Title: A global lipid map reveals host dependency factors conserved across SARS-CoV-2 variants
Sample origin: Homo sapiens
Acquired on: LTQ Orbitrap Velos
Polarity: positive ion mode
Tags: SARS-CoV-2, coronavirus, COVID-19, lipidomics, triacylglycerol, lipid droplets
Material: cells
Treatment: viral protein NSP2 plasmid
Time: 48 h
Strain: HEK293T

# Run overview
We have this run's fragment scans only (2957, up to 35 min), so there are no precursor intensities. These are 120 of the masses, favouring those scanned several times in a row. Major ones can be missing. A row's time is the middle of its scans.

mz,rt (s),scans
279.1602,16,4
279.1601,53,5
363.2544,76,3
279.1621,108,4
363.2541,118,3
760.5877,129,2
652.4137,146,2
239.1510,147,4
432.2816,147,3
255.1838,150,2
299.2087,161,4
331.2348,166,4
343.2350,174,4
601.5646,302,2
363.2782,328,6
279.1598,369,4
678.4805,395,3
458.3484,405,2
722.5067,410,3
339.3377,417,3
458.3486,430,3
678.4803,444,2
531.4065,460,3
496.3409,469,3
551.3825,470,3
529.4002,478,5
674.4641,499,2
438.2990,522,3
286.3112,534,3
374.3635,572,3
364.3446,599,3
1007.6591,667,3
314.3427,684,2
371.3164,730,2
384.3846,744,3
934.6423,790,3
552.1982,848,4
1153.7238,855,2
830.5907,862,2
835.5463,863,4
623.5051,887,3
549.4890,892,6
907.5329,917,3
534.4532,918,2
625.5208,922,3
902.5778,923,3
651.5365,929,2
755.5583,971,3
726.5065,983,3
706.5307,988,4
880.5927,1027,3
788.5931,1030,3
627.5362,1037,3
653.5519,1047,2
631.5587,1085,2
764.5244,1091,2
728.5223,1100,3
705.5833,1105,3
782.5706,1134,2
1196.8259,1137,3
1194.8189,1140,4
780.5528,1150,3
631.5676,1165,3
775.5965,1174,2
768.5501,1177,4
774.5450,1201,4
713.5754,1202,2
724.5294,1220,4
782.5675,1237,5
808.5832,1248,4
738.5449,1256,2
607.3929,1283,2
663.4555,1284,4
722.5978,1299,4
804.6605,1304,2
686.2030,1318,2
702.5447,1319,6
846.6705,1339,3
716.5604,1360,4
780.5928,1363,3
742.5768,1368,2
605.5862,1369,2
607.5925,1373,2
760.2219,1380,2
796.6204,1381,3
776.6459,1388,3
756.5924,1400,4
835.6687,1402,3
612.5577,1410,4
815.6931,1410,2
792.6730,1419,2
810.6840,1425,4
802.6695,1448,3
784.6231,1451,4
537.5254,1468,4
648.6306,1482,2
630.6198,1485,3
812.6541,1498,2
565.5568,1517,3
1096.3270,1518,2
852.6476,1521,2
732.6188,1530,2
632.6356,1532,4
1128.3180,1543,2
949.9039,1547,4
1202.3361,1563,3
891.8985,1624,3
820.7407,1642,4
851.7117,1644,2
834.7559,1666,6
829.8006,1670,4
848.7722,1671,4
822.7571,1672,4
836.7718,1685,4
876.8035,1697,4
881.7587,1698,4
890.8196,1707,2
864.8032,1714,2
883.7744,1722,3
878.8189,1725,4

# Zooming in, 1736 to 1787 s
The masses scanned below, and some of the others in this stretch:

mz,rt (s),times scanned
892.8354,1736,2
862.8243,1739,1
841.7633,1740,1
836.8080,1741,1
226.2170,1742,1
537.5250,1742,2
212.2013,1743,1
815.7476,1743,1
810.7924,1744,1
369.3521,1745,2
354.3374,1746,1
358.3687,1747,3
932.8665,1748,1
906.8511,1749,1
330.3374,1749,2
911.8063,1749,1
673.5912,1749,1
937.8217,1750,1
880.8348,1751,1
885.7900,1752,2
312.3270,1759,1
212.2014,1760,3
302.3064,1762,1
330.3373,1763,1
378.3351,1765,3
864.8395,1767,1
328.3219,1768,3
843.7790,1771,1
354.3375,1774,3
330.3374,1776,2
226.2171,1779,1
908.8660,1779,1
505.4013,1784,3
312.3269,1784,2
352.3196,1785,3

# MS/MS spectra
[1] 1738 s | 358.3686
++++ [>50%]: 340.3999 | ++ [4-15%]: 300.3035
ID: Ion formula probably C22H48NO2+.

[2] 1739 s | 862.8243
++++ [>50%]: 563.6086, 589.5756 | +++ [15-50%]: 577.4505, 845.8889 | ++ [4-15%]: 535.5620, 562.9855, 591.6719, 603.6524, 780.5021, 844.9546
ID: Ion formula probably C55H108NO5+. This scan alone may not settle the call.

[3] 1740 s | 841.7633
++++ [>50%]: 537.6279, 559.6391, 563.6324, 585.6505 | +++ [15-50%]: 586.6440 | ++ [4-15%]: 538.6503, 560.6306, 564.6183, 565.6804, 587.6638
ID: Ion formula C53H102NaO5+; adduct and structure open. This ion alone may not settle the call.

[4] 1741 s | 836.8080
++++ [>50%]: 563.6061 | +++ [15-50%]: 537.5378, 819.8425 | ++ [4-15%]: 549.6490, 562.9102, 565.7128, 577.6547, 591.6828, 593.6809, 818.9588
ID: Ion formula probably C53H106NO5+. This scan alone may not settle the call. Much of the strong signal is not assigned to this ion.

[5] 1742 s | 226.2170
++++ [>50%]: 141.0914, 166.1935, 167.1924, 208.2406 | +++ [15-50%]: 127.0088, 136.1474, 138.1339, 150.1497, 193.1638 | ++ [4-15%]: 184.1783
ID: Ion formula probably C14H28NO+. This scan alone may not settle the call. Much of the strong signal is not assigned to this ion.

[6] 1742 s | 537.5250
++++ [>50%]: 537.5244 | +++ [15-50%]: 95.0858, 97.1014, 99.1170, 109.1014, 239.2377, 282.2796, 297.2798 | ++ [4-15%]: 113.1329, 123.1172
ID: Formula candidates: C35H69O3+ 0.68. If right, neutral C35H68O3, [M+H]+. If C35H69O3+: assigned ions: 297.2798 C19H37O2+, 239.2377 C16H31O+, 123.1172 C9H15+, 113.1329 C8H17+, 109.1014 C8H13+, 99.1170 C7H15+, 97.1014 C7H13+, 95.0858 C7H11+.

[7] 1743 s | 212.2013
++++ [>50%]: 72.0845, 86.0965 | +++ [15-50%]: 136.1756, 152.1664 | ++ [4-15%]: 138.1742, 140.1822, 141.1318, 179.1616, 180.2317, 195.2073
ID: Ion formula probably C13H26NO+. Much of the strong signal is not assigned to this ion.

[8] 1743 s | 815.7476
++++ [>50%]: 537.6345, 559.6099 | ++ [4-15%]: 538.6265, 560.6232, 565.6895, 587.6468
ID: Ion formula probably C51H100NaO5+. This ion alone may not settle the call.

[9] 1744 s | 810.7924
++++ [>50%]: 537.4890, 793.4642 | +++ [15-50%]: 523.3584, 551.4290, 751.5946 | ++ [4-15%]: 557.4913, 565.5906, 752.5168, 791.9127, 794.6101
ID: Ion formula probably C51H104NO5+. Much of the strong signal is not assigned to this ion.

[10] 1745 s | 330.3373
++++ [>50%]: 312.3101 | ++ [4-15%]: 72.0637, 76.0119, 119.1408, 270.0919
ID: Ion formula probably C20H44NO2+. Much of the strong signal is not assigned to this ion.

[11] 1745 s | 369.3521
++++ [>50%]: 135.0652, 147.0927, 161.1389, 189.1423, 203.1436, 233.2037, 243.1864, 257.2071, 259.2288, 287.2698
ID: Ion formula probably C27H45+. This scan alone may not settle the call. Much of the strong signal is not assigned to this ion.

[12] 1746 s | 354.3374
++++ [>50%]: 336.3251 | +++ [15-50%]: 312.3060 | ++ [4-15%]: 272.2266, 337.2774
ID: Ion formula probably C22H44NO2+.

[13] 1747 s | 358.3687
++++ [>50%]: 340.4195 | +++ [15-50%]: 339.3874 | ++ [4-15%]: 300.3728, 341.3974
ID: Ion formula probably C22H48NO2+. Much of the strong signal is not assigned to this ion.

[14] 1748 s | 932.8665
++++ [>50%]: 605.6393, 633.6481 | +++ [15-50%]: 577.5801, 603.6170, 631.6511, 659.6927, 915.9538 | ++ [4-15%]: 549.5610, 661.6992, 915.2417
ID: Ion formula probably C59H114NO6+.

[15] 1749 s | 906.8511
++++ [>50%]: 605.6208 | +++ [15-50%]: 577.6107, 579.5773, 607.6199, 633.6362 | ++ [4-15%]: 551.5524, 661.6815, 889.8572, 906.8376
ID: Ion formula probably C57H112NO6+. This scan alone may not settle the call.

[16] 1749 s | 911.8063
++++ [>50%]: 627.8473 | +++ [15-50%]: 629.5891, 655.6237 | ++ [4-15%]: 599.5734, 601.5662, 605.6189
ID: Ion formula C57H108NaO6+; adduct and structure open. This scan alone may not settle the call. Much of the strong signal is not assigned to this ion.

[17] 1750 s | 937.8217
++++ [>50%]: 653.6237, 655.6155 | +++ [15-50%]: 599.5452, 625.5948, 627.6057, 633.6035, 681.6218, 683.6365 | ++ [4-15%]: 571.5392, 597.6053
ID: Ion formula C59H110NaO6+; adduct and structure open. Class: Glycerolipids. This scan alone may not settle the call.
Peak assignments: 683.6365 C46H83O3+ | 681.6218 C46H81O3+ | 627.6057 C41H80NaO2+ | 625.5948 C43H77O2+

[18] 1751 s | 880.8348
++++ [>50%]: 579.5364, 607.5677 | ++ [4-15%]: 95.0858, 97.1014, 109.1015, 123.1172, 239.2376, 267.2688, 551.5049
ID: triacylglycerol; TG 52:0; C55H106O6; [M+NH4]+.
Peak assignments: 607.5677 C39H75O4+ | 579.5364 C37H71O4+ | 551.5049 C35H67O4+ | 267.2688 C18H35O+ | 239.2376 C16H31O+ | 123.1172 C9H15+ | 109.1015 C8H13+ | 97.1014 C7H13+ | 95.0858 C7H11+

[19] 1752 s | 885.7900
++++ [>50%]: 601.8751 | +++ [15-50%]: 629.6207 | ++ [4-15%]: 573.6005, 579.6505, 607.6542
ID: Elutes with scan 18, and together they fit one molecule, C55H106O6, as [M+NH4]+ there and [M+Na]+ here. That would make the ion C55H106NaO6+.

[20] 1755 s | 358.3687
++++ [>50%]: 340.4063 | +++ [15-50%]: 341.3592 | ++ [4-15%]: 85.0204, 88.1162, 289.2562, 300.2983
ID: Ion formula probably C22H48NO2+.

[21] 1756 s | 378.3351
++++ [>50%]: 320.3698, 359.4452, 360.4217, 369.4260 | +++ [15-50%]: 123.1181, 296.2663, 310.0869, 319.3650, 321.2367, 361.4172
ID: Ion formula probably C22H45NNaO2+. This ion alone may not settle the call. Much of the strong signal is not assigned to this ion.

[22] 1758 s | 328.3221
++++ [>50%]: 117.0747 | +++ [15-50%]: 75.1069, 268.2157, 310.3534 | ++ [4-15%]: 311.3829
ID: Ion formula C20H42NO2+; adduct and structure open. This scan alone may not settle the call. Much of the strong signal is not assigned to this ion.

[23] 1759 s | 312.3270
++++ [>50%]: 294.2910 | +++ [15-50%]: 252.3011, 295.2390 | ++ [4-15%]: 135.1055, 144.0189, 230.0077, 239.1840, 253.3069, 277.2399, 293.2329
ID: Ion formula probably C20H42NO+.

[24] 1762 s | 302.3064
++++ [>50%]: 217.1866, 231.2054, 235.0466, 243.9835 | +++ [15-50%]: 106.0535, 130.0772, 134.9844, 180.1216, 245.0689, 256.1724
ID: Ion formula probably C18H40NO2+. This scan alone may not settle the call. Much of the strong signal is not assigned to this ion.

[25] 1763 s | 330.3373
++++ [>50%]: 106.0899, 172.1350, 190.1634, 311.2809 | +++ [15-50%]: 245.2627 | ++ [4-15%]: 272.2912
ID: Ion formula probably C20H44NO2+. Much of the strong signal is not assigned to this ion.

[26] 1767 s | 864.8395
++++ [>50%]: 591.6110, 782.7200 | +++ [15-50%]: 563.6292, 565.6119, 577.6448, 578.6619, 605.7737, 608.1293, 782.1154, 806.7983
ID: Ion formula probably C55H110NO5+.

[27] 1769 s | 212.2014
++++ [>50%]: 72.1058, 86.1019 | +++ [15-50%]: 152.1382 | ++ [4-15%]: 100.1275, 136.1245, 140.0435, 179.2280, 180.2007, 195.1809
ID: Ion formula probably C13H26NO+. This scan alone may not settle the call. Much of the strong signal is not assigned to this ion.

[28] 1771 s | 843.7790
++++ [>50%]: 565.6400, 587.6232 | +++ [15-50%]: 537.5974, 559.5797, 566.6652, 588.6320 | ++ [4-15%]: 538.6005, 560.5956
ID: Ion formula probably C53H104NaO5+. This ion alone may not settle the call.

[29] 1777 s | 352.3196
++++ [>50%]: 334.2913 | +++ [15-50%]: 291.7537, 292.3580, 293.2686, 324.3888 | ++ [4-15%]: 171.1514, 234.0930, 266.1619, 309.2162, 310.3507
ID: Ion formula probably C20H43NNaO2+. This ion alone may not settle the call. Much of the strong signal is not assigned to this ion.

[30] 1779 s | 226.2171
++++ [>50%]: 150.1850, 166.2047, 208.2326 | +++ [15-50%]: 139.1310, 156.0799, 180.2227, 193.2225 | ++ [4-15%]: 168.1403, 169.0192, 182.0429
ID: Ion formula probably C14H28NO+. This scan alone may not settle the call. Much of the strong signal is not assigned to this ion.

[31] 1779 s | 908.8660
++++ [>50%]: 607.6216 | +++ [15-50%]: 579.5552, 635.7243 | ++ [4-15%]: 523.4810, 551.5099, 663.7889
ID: Ion formula C57H114NO6+; adduct and structure open. This scan alone may not settle the call.

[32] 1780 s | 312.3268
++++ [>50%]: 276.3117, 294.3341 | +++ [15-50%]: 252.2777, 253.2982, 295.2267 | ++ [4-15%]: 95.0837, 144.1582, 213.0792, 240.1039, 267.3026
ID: Ion formula C20H42NO+; adduct and structure open. This scan alone may not settle the call. Much of the strong signal is not assigned to this ion.

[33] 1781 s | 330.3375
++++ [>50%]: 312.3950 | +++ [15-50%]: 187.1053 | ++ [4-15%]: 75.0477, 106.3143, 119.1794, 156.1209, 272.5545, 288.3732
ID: Ion formula probably C20H44NO2+. Much of the strong signal is not assigned to this ion.

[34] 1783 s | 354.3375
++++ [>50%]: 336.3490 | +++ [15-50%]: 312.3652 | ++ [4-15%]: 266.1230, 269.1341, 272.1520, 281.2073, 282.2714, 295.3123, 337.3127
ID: Ion formula probably C22H44NO2+. Much of the strong signal is not assigned to this ion.

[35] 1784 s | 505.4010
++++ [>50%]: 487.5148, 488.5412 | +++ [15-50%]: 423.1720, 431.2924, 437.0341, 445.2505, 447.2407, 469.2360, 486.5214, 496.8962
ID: Ion formula probably C30H53N2O4+. This scan alone may not settle the call. Much of the strong signal is not assigned to this ion.

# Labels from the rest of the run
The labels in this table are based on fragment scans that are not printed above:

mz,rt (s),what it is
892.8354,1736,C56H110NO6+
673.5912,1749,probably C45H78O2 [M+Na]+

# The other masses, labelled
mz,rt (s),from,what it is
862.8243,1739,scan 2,tentatively C55H108NO5+
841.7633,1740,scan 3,probably C53H102NaO5+
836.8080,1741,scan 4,tentatively C53H106NO5+ (the spectrum may be mixed)
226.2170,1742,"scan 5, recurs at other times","tentatively C14H28NO+ (the spectrum may be mixed) (perhaps background, or a peak's tail)"
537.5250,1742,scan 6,not assigned
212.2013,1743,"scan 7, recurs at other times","tentatively C13H26NO+ (the spectrum may be mixed) (perhaps background, or a peak's tail)"
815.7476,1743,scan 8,tentatively C51H100NaO5+
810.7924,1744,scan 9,tentatively C51H104NO5+ (the spectrum may be mixed)
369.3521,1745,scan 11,tentatively C27H45+ (the spectrum may be mixed)
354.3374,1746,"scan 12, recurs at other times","tentatively C22H44NO2+ (perhaps background, or a peak's tail)"
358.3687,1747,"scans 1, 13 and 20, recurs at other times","tentatively C22H48NO2+ (perhaps background, or a peak's tail)"
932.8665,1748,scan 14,tentatively C59H114NO6+
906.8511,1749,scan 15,tentatively C57H112NO6+
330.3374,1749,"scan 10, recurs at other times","tentatively C20H44NO2+ (the spectrum may be mixed) (perhaps background, or a peak's tail)"
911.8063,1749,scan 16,probably C57H108NaO6+ (the spectrum may be mixed)
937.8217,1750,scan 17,probably C59H110NaO6+
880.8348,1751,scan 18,"TG 52:0, C55H106O6 [M+NH4]+"
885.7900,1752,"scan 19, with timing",probably [M+Na]+ of the molecule that gives 880.8348 (TG 52:0)
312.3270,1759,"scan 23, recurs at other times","tentatively C20H42NO+ (perhaps background, or a peak's tail)"
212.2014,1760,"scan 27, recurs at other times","tentatively C13H26NO+ (the spectrum may be mixed) (perhaps background, or a peak's tail)"
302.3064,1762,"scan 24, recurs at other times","tentatively C18H40NO2+ (the spectrum may be mixed) (perhaps background, or a peak's tail)"
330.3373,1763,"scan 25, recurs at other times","tentatively C20H44NO2+ (the spectrum may be mixed) (perhaps background, or a peak's tail)"
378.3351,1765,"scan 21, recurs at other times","tentatively C22H45NNaO2+ (the spectrum may be mixed) (perhaps background, or a peak's tail)"
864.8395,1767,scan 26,tentatively C55H110NO5+
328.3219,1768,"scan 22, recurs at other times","probably C20H42NO2+ (the spectrum may be mixed) (perhaps background, or a peak's tail)"
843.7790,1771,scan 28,tentatively C53H104NaO5+
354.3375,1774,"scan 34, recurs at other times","tentatively C22H44NO2+ (the spectrum may be mixed) (perhaps background, or a peak's tail)"
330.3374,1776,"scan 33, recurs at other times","tentatively C20H44NO2+ (the spectrum may be mixed) (perhaps background, or a peak's tail)"
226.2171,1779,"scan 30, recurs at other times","tentatively C14H28NO+ (the spectrum may be mixed) (perhaps background, or a peak's tail)"
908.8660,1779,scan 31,probably C57H114NO6+
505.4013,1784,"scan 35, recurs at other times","tentatively C30H53N2O4+ (the spectrum may be mixed) (perhaps background, or a peak's tail)"
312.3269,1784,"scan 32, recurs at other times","probably C20H42NO+ (the spectrum may be mixed) (perhaps background, or a peak's tail)"
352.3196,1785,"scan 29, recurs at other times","tentatively C20H43NNaO2+ (the spectrum may be mixed) (perhaps background, or a peak's tail)"

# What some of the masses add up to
- At 1751 s, 2 masses probably come from one molecule, TG 52:0 (C55H106O6): 880.8348 [M+NH4]+ and 885.7900 [M+Na]+.